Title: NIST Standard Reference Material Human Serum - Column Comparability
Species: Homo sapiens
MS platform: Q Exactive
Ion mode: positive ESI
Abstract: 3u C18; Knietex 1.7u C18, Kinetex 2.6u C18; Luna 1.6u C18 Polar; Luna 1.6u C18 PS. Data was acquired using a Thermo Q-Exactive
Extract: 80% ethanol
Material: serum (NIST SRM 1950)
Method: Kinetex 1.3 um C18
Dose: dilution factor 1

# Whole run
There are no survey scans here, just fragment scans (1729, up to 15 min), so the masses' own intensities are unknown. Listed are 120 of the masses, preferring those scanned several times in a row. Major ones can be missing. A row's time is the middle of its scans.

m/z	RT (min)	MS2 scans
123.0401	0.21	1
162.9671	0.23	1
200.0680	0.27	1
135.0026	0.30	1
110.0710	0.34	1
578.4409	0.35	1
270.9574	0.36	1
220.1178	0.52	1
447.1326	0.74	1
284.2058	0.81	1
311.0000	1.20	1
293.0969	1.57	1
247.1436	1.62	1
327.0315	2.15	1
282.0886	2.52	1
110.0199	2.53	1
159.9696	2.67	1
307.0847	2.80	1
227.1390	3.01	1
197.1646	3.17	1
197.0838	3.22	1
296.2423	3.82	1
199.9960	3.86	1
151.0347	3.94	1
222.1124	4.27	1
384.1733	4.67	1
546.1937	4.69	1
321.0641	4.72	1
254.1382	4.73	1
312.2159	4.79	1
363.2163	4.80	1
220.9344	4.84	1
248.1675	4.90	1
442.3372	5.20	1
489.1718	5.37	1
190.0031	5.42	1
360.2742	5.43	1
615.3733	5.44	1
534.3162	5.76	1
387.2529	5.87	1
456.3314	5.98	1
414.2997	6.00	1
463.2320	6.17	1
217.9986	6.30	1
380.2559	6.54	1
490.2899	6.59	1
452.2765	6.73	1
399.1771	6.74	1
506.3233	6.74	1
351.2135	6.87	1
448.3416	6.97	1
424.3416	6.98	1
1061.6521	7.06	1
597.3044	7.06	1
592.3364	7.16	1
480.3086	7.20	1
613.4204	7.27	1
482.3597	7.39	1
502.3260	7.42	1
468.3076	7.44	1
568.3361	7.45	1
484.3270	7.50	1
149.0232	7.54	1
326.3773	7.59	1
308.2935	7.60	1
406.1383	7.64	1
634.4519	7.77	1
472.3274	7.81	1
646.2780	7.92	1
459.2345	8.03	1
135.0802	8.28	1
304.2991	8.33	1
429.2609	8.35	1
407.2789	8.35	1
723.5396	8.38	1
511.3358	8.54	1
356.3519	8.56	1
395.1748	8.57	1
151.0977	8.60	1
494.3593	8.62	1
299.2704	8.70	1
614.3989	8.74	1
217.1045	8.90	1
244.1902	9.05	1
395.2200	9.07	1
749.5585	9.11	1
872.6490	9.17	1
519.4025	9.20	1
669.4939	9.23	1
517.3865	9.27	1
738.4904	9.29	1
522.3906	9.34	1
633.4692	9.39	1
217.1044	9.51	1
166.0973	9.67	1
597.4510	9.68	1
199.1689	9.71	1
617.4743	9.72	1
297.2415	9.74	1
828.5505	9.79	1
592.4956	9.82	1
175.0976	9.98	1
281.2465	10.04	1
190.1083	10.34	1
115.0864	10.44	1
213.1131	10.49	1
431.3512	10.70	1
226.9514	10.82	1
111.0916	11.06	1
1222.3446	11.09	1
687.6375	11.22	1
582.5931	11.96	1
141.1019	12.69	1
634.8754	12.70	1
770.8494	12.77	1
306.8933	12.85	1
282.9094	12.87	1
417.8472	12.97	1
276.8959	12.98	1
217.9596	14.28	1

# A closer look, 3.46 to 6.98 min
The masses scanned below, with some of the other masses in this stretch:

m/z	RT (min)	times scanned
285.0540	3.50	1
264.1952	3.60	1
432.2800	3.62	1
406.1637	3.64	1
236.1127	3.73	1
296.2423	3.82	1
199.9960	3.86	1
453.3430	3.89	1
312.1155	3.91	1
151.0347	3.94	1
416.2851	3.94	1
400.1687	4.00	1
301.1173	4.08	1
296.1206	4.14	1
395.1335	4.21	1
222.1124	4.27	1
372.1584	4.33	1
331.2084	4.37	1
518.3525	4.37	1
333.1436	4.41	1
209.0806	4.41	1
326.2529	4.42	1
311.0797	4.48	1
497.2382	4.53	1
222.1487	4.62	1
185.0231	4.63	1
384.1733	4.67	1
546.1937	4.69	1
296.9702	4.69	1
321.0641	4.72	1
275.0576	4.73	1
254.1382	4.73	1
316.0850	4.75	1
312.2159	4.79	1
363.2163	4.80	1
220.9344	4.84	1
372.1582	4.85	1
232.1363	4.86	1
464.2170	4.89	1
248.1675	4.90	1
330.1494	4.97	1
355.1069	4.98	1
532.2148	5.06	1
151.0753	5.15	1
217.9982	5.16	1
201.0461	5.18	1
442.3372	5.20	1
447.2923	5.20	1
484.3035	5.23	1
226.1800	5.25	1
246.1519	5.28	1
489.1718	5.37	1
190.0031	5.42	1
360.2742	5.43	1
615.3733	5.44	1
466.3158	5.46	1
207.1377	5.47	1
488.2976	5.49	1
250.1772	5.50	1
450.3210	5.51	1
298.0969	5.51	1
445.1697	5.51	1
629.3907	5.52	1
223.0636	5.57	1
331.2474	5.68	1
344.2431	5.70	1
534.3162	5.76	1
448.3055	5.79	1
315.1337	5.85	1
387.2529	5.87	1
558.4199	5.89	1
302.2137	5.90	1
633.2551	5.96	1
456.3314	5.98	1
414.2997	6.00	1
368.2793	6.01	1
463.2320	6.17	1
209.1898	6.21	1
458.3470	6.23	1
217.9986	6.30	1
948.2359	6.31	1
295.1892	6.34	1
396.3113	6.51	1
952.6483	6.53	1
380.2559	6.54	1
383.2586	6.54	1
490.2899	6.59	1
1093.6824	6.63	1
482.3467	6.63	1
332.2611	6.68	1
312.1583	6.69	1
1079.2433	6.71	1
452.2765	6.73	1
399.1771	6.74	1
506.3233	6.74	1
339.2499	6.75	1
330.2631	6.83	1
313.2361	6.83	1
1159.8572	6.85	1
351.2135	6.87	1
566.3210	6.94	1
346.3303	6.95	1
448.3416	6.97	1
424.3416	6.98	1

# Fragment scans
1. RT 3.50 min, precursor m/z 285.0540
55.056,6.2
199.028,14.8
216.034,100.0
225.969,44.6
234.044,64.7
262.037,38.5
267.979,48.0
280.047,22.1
Probably not a sample metabolite as such: calcium adduct ion, CaC13H13N2O3+. (p = 0.75)

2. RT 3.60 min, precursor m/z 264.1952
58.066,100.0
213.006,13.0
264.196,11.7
Ion C16H26NO2+, likely [M+H]+ of C16H25NO2; structure open. (p = 0.87).
Peaks: 58.066 = C3H8N+; 264.196 = C16H26NO2+ (precursor)
Chance of each structure for C16H25NO2 [M+H]+: Tramadol, COc1cccc(C2(O)CCCCC2CN(C)C)c1 0.27; Desvenlafaxine, CN(C)CC(c1ccc(O)cc1)C1(O)CCCCC1 0.03; other 0.70

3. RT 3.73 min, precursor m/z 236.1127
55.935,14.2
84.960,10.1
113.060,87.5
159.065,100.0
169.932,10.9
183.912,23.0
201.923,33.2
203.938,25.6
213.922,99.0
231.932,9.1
Tentatively triacetin, CC(=O)OCC(COC(C)=O)OC(C)=O (C9H14O6, [M+NH4]+).

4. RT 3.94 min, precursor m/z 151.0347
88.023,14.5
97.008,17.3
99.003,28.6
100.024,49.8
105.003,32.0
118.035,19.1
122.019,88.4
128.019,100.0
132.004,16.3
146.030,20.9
Probably not a sample metabolite as such: magnesium adduct ion, MgC5H7N2O2+. (p = 0.52)

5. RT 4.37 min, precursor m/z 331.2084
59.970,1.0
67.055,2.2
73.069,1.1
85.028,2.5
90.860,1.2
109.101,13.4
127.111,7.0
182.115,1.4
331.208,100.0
Ion C15H32NaO6+, likely [M+Na]+ of C15H32O6; structure open. (p = 0.76). Likely class: Organooxygen compounds. This ion alone may not settle the call.
Peaks: 67.055 = C5H7+; 85.028 = C4H5O2+; 109.101 = C8H13+; 127.111 = C8H15O+; 331.208 = C15H32NaO6+ (precursor)

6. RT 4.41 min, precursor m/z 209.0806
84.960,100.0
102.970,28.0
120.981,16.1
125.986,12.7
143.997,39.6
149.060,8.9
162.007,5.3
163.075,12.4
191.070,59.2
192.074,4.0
Ion formula C11H13O4+; adduct and structure open. A better scan would help confirm this. Much of the strong signal is not assigned to this ion.

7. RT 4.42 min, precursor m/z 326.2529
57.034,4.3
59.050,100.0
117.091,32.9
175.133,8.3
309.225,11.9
Appears at about the same time as scan 5, and together they fit one molecule, C15H32O6, as [M+Na]+ there and [M+NH4]+ here. Likely PPG (5), CC(O)COC(C)COC(C)COC(C)COC(C)CO (C15H32O6, [M+NH4]+). (p = 0.71).
Peaks: 57.034 = C3H5O+; 59.050 = C3H7O+; 117.091 = C6H13O2+; 175.133 = C9H19O3+
Chance of each structure for C15H32O6 [M+NH4]+: PPG (5), CC(O)COC(C)COC(C)COC(C)COC(C)CO 0.71; OCCCOCCCOCCCOCCCOCCCO 0.09; CC(O)COCC(C)OC(C)COCC(C)OC(C)CO 0.03; other 0.17

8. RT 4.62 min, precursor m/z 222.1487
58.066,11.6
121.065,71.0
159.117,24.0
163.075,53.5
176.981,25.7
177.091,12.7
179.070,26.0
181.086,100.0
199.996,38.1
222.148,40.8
Ion formula C13H20NO2+; adduct and structure open.

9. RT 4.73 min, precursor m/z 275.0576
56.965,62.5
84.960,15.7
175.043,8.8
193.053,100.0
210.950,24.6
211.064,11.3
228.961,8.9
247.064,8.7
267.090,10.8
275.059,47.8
Probably not a sample metabolite as such: calcium adduct ion, CaC13H15O4+. (p = 0.83)

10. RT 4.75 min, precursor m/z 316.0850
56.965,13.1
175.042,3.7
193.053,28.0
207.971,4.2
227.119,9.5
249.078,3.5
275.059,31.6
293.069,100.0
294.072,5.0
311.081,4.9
Probably not a sample metabolite as such: calcium adduct ion, CaC15H18NO4+. (p = 0.67)

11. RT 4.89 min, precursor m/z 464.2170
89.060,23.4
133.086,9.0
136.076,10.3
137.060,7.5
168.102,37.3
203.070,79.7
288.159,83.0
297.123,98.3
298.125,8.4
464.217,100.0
Candidate ion formulas, none certain: C26H30N3O5+ 0.72. The first would be C26H29N3O5 as [M+H]+. Under C26H30N3O5+: assigned ions: 297.123 C17H17N2O3+, 288.159 C17H22NO3+, 203.070 C12H11O3+, 168.102 C9H14NO2+, 137.060 C8H9O2+, 136.076 C8H10NO+. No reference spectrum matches.

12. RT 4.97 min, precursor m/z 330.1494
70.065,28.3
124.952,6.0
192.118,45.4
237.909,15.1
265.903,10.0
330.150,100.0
Likely Paroxetine, Fc1ccc(C2CCNCC2COc2ccc3c(c2)OCO3)cc1 (C19H20FNO3, [M+H]+). (p = 0.80).
Peaks: 70.065 = C4H8N+; 192.118 = C12H15FN+ (piece *CC1CNCCC1c1ccc(F)cc1); 330.150 = C19H21FNO3+ (precursor)
Chance of each structure for C19H20FNO3 [M+H]+: Paroxetine, Fc1ccc(C2CCNCC2COc2ccc3c(c2)OCO3)cc1 0.80; CN1CCC(c2ccc(F)cc2)C(Oc2ccc3c(c2)OCO3)C1 0.03; other 0.17

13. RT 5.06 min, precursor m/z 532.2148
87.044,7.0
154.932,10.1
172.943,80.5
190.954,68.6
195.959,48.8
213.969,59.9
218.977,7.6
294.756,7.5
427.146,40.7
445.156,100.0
Small ions: 87.044 C4H7O2+. Formula: undetermined. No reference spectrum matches.

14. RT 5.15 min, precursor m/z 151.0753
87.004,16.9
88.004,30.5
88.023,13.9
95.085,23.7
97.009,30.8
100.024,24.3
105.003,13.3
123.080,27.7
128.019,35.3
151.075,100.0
Ion formula probably C9H11O2+. Much of the strong signal is not assigned to this ion.

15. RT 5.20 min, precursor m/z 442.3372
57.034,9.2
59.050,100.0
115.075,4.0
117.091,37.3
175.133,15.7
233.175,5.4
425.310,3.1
Likely PPG (7), CC(O)COC(C)COC(C)COC(C)COC(C)COC(C)COC(C)CO (C21H44O8, [M+NH4]+). (p = 0.86). Likely class: Organooxygen compounds.
Peaks: 57.034 = C3H5O+; 59.050 = C3H7O+; 117.091 = C6H13O2+; 175.133 = C9H19O3+; 233.175 = C12H25O4+
Chance of each structure for C21H44O8 [M+NH4]+: PPG (7), CC(O)COC(C)COC(C)COC(C)COC(C)COC(C)COC(C)CO 0.86; CC(O)COCC(C)OCC(C)OCC(C)OCC(C)OCC(C)OCC(C)O 0.03; other 0.11

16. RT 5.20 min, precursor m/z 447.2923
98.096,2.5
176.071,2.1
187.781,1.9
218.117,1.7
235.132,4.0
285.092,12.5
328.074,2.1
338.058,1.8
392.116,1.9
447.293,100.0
Comes out with scan 15, and together they fit one molecule, C21H44O8, as [M+NH4]+ there and [M+Na]+ here. So this ion is probably C21H44NaO8+.

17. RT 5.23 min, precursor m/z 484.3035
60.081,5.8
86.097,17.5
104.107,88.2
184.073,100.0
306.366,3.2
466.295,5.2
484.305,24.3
A weak lead: LPC 14:0;O, C22H46NO8P, [M+H]+. (p = 0.94).
Peaks: 60.081 = C3H10N+; 86.097 = C5H12N+; 104.107 = C5H14NO+; 184.073 = C5H15NO4P+; 484.305 = C22H47NO8P+ (precursor)

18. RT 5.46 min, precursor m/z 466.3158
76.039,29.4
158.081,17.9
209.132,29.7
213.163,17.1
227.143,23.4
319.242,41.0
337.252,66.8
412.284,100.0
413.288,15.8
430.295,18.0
[M+H]+ of glycocholic acid (C26H43NO6); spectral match. C(CC(C)C1CCC2C3C(O)CC4CC(O)CCC4(C)C3CC(O)C12C)C(O)=NCC(=O)O. Compound class: Steroids and steroid derivatives.
Peaks: 76.039 = C2H6NO2+; 158.081 = C7H12NO3+ (piece *C(C)CCC(O)=NCC(=O)O); 209.132 = C16H17+; 213.163 = C16H21+; 227.143 = C16H19O+; 319.242 = C24H31+; 337.252 = C24H33O+; 412.284 = C26H38NO3+ loss of 3 H2O; 430.295 = C26H40NO4+ loss of 2 H2O

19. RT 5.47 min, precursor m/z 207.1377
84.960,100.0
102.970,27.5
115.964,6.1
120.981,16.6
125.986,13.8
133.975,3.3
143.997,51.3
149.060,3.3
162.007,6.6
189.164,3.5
Ion formula probably C13H19O2+. The call may need more than this one scan. Much of the strong signal is not assigned to this ion.

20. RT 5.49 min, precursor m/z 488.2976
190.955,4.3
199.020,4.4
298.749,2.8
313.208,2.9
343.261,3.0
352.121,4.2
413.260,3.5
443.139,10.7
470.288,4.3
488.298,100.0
Elutes with scan 18, and together they fit one molecule, C26H43NO6, as [M+H]+ there and [M+Na]+ here. That would make the ion C26H43NNaO6+.

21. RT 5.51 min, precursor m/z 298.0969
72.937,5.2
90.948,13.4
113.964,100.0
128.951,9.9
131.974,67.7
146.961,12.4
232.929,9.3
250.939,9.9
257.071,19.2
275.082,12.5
Formula: undetermined. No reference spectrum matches.

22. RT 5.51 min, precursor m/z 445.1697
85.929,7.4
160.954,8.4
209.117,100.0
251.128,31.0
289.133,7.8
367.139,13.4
Ion formula probably C20H29O11+. (p = 0.72).
Peaks: 209.117 = C12H17O3+; 251.128 = C14H19O4+; 367.139 = C18H23O8+ loss of C2H6O3

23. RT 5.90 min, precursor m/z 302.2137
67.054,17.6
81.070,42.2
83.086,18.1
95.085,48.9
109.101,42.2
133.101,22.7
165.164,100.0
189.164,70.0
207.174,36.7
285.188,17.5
Ion formula probably C16H32NO2S+. A better scan would help confirm this. (p = 0.77).
Peaks: 67.054 = C5H7+; 81.070 = C6H9+; 83.086 = C6H11+; 95.085 = C7H11+; 109.101 = C8H13+; 133.101 = C10H13+; 165.164 = C12H21+; 189.164 = C14H21+; 207.174 = C14H23O+; 285.188 = C16H29O2S+ loss of NH3

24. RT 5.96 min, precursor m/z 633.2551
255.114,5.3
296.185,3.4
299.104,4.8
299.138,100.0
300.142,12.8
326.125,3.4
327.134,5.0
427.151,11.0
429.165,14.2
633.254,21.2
Ion formula probably C33H37N4O9+. The call may need more than this one scan. (p = 0.51).
Peaks: 255.114 = C15H15N2O2+; 299.138 = C17H19N2O3+; 327.134 = C18H19N2O4+; 427.151 = C22H23N2O7+; 429.165 = C22H25N2O7+; 633.254 = C33H37N4O9+ (precursor)

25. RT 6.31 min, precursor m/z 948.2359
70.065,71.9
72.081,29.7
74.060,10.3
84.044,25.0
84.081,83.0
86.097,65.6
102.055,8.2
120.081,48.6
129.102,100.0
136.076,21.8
Small ions: 136.076 C8H10NO+, 129.102 C6H13N2O+, 120.081 C8H10N+, 102.055 C4H8NO2+, 86.097 C5H12N+, 84.081 C5H10N+, 84.044 C4H6NO+, 74.060 C3H8NO+, 72.081 C4H10N+, 70.065 C4H8N+. Often a marker: 136.076 (tyrosine immonium), 120.081 (phenylalanine immonium), 86.097 (leucine or isoleucine immonium); isomers are possible. Formula: undetermined. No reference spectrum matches.

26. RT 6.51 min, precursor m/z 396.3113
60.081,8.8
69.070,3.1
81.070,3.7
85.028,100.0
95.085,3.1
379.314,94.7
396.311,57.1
Probably CAR 16:2, C23H42NO4, as [M]+. (p = 0.75).
Peaks: 60.081 = C3H10N+; 85.028 = C4H5O2+; 396.311 = C23H42NO4+ (precursor)

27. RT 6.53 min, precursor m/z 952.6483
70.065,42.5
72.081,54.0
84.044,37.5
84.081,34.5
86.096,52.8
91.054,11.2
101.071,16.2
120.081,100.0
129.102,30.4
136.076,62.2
Small ions: 136.076 C8H10NO+, 120.081 C8H10N+, 101.071 C4H9N2O+, 91.054 C7H7+, 86.096 C5H12N+, 84.081 C5H10N+, 84.044 C4H6NO+, 72.081 C4H10N+, 70.065 C4H8N+. Often a marker: 136.076 (tyrosine immonium), 120.081 (phenylalanine immonium), 86.096 (leucine or isoleucine immonium); isomers are possible. Formula: undetermined. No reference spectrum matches.

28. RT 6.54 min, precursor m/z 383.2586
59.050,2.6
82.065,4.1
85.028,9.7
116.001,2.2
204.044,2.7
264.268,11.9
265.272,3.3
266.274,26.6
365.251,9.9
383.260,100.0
Small ions: 85.028 C4H5O2+, 82.065 C5H8N+, 59.050 C3H7O+. Formula: undetermined. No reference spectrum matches.

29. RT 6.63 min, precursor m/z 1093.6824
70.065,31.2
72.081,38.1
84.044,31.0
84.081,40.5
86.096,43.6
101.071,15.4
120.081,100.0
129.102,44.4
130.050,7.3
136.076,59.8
Small ions: 136.076 C8H10NO+, 130.050 C5H8NO3+, 129.102 C6H13N2O+, 120.081 C8H10N+, 101.071 C4H9N2O+, 86.096 C5H12N+, 84.081 C5H10N+, 84.044 C4H6NO+, 72.081 C4H10N+, 70.065 C4H8N+. Often a marker: 136.076 (tyrosine immonium), 120.081 (phenylalanine immonium), 86.096 (leucine or isoleucine immonium); isomers are possible. Formula: undetermined. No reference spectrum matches.

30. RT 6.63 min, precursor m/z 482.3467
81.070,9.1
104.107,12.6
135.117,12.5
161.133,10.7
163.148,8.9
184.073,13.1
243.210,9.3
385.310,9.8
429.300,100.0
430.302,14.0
Ion formula probably C27H48NO6+. (p = 0.67). Likely class: Steroids and steroid derivatives.
Peaks: 81.070 = C6H9+; 135.117 = C10H15+; 161.133 = C12H17+; 163.148 = C12H19+; 243.210 = C18H27+; 385.310 = C26H41O2+; 429.300 = C27H41O4+ loss of 2 H2O + NH3

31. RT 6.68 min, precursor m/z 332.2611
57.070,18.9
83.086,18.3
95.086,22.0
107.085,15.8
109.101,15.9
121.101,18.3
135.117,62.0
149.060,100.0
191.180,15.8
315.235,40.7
Precursor loses NH3 to 315.235. Candidate ion formulas, none certain: C18H38NO2S+ 0.52. The first would be C18H37NO2S as [M+H]+. Under C18H38NO2S+: peaks explained: 315.235 C18H35O2S+, 135.117 C10H15+, 121.101 C9H13+, 109.101 C8H13+, 107.085 C8H11+, 95.086 C7H11+, 83.086 C6H11+, 57.070 C4H9+. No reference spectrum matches.

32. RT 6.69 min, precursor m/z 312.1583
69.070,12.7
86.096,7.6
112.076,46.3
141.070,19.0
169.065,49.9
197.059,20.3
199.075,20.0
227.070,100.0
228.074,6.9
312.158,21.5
Likely Piperettine, O=C(C=CC=CC=Cc1ccc2c(c1)OCO2)N1CCCCC1 (C19H21NO3, [M+H]+). (p = 0.72). Likely class: Benzodioxoles.
Peaks: 69.070 = C5H9+; 86.096 = C5H12N+ (piece *N1CCCCC1); 112.076 = C6H10NO+ (piece *C(=O)N1CCCCC1); 141.070 = C11H9+; 169.065 = C12H9O+; 197.059 = C13H9O2+; 199.075 = C13H11O2+ (piece *C=CC=CC=Cc1ccc2c(c1)OCO2); 227.070 = C14H11O3+ (piece *C(=O)C=CC=CC=Cc1ccc2c(c1)OCO2); 312.158 = C19H22NO3+ (precursor)
Chance of each structure for C19H21NO3 [M+H]+: Piperettine, O=C(C=CC=CC=Cc1ccc2c(c1)OCO2)N1CCCCC1 0.72; other 0.28

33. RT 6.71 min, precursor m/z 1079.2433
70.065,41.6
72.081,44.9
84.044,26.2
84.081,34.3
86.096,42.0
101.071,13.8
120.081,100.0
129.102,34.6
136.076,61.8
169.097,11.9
Small ions: 136.076 C8H10NO+, 129.102 C6H13N2O+, 120.081 C8H10N+, 101.071 C4H9N2O+, 86.096 C5H12N+, 84.081 C5H10N+, 84.044 C4H6NO+, 72.081 C4H10N+, 70.065 C4H8N+. Often a marker: 136.076 (tyrosine immonium), 120.081 (phenylalanine immonium), 86.096 (leucine or isoleucine immonium); isomers are possible. Formula: undetermined. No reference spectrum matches.

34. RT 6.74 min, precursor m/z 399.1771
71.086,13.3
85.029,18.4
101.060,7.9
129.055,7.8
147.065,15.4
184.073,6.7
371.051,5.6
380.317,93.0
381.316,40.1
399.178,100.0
Small ions: 147.065 C6H11O4+, 129.055 C6H9O3+, 101.060 C5H9O2+, 85.029 C4H5O2+, 71.086 C5H11+. Formula: undetermined. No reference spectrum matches.

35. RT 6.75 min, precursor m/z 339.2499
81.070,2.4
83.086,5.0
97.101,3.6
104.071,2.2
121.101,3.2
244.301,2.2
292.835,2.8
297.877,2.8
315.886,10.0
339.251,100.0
Small ions: 121.101 C9H13+, 104.071 C4H10NO2+, 97.101 C7H13+, 83.086 C6H11+, 81.070 C6H9+. Formula: undetermined. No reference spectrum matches.

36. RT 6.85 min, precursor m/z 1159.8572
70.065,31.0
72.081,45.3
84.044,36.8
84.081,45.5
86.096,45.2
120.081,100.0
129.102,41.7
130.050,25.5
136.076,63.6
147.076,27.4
Small ions: 147.076 C5H11N2O3+, 136.076 C8H10NO+, 130.050 C5H8NO3+, 129.102 C6H13N2O+, 120.081 C8H10N+, 86.096 C5H12N+, 84.081 C5H10N+, 84.044 C4H6NO+, 72.081 C4H10N+, 70.065 C4H8N+. Often a marker: 136.076 (tyrosine immonium), 120.081 (phenylalanine immonium), 86.096 (leucine or isoleucine immonium); isomers are possible. Formula: undetermined. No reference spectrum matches.

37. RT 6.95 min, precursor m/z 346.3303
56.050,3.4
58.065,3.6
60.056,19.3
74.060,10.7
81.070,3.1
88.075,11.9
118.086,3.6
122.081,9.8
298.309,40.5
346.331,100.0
[M+H]+ of C20H43NO3; a weak lead is N,N-bis(2-hydroxyethyl)hexadecan-1-amine oxide, CCCCCCCCCCCCCCCC[N+]([O-])(CCO)CCO or something close to it. (p = 0.51). Likely class: Organonitrogen compounds.
Peaks: 56.050 = C3H6N+; 58.065 = C3H8N+; 74.060 = C3H8NO+; 81.070 = C6H9+; 88.075 = C4H10NO+; 118.086 = C5H12NO2+; 122.081 = C4H12NO3+; 298.309 = C19H40NO+ loss of CH4O2; 346.331 = C20H44NO3+ (precursor)
Chance of each structure for C20H43NO3 [M+H]+: N,N-bis(2-hydroxyethyl)hexadecan-1-amine oxide, CCCCCCCCCCCCCCCC[N+]([O-])(CCO)CCO 0.35; other 0.65

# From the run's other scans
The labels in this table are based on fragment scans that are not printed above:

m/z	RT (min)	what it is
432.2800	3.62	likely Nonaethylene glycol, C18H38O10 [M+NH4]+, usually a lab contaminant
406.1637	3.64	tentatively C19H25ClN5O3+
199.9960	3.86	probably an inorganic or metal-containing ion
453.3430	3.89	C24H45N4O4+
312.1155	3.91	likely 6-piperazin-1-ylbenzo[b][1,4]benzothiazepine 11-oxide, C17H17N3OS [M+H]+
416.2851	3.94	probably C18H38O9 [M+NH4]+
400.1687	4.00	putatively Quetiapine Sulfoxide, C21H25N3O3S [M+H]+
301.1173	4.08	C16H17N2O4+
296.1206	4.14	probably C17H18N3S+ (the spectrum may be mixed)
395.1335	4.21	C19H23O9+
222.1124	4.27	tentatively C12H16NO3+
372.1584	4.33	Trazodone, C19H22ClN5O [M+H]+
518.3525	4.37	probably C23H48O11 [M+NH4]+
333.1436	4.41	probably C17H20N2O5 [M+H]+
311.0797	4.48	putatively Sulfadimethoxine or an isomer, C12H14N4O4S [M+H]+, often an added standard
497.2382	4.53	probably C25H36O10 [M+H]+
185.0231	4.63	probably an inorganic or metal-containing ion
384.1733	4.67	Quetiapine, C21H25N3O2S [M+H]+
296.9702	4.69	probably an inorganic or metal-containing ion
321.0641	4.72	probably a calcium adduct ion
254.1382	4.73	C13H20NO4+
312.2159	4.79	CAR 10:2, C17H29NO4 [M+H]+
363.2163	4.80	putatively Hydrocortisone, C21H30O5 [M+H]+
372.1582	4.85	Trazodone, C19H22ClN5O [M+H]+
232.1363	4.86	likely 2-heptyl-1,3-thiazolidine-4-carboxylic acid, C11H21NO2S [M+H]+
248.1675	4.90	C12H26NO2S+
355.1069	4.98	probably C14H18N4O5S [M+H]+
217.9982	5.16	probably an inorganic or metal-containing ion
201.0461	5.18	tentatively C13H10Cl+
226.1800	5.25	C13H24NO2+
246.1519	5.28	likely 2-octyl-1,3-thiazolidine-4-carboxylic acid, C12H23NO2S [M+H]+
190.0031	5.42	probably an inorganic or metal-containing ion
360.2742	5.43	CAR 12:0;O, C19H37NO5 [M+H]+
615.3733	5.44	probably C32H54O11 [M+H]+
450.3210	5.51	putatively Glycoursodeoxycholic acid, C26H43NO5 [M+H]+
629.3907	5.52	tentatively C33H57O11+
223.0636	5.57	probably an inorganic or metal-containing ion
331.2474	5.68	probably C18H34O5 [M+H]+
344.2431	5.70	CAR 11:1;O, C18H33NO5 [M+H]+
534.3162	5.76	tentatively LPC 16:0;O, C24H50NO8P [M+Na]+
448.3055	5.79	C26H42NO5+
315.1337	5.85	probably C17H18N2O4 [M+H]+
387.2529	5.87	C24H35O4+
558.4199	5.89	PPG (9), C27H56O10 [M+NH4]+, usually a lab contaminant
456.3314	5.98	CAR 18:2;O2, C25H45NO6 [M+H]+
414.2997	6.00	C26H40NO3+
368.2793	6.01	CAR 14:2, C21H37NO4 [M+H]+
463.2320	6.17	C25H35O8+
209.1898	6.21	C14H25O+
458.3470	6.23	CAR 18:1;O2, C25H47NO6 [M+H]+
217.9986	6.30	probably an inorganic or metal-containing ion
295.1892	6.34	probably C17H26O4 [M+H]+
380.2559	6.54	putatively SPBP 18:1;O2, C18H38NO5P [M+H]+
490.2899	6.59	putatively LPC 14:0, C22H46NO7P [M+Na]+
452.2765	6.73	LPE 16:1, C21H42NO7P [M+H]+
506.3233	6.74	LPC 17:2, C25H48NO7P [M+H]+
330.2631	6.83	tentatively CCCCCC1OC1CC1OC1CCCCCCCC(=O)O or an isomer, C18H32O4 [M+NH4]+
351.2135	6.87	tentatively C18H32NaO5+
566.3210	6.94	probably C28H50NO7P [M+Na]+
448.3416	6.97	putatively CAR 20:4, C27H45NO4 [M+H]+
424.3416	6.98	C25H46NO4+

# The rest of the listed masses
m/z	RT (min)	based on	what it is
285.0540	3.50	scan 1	probably a calcium adduct ion
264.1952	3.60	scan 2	probably C16H25NO2 [M+H]+
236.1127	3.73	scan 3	tentatively triacetin, C9H14O6 [M+NH4]+
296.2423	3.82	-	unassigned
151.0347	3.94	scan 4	probably a magnesium adduct ion
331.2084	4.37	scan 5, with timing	probably [M+Na]+ of the molecule that gives 326.2529 (likely PPG (5)), usually a lab contaminant
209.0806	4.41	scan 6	probably C11H13O4+ (the spectrum may be mixed)
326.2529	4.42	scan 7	likely PPG (5), C15H32O6 [M+NH4]+, usually a lab contaminant
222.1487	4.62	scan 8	probably C13H20NO2+
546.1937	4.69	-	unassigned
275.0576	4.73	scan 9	probably a calcium adduct ion
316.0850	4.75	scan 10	probably a calcium adduct ion
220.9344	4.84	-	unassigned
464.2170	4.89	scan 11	unassigned
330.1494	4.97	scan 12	likely Paroxetine, C19H20FNO3 [M+H]+
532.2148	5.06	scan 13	unassigned
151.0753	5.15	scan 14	tentatively C9H11O2+ (the spectrum may be mixed)
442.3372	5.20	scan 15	likely PPG (7), C21H44O8 [M+NH4]+, usually a lab contaminant
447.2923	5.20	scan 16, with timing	probably [M+Na]+ of the molecule that gives 442.3372 (likely PPG (7)), usually a lab contaminant
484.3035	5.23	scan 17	tentatively LPC 14:0;O, C22H46NO8P [M+H]+
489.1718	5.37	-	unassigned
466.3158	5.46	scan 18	putatively glycocholic acid, C26H43NO6 [M+H]+
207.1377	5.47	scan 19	tentatively C13H19O2+ (the spectrum may be mixed)
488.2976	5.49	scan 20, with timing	probably [M+Na]+ of the molecule that gives 466.3158 (putatively glycocholic acid)
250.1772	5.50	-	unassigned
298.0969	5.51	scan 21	unassigned
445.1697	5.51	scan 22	tentatively C20H29O11+
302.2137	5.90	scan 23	tentatively C16H32NO2S+
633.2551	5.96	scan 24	tentatively C33H37N4O9+
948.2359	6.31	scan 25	unassigned
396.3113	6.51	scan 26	likely CAR 16:2, C23H42NO4 [M]+
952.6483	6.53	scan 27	unassigned
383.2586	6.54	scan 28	unassigned
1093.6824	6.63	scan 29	unassigned
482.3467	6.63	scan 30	tentatively C27H48NO6+
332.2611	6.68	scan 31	unassigned
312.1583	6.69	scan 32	likely Piperettine, C19H21NO3 [M+H]+
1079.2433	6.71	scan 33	unassigned
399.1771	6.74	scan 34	unassigned
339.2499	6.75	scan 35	unassigned
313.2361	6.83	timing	probably [M+H]+ of the molecule that gives 330.2631 (tentatively CCCCCC1OC1CC1OC1CCCCCCCC(=O)O or an isomer)
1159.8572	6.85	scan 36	unassigned
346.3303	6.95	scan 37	tentatively N,N-bis(2-hydroxyethyl)hexadecan-1-amine oxide or an isomer, C20H43NO3 [M+H]+, usually a lab contaminant

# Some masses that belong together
- At 4.42 min, 2 masses probably come from one molecule, likely PPG (5) (C15H32O6), usually a lab contaminant: 326.2529 [M+NH4]+ and 331.2084 [M+Na]+.
- At 5.20 min, 2 masses probably come from one molecule, likely PPG (7) (C21H44O8), usually a lab contaminant: 442.3372 [M+NH4]+ and 447.2923 [M+Na]+.
- At 5.46 min, 2 masses probably come from one molecule, putatively glycocholic acid (C26H43NO6): 466.3158 [M+H]+ and 488.2976 [M+Na]+.
- At 6.83 min, 2 masses probably come from one molecule, tentatively CCCCCC1OC1CC1OC1CCCCCCCC(=O)O or an isomer (C18H32O4): 330.2631 [M+NH4]+ and 313.2361 [M+H]+.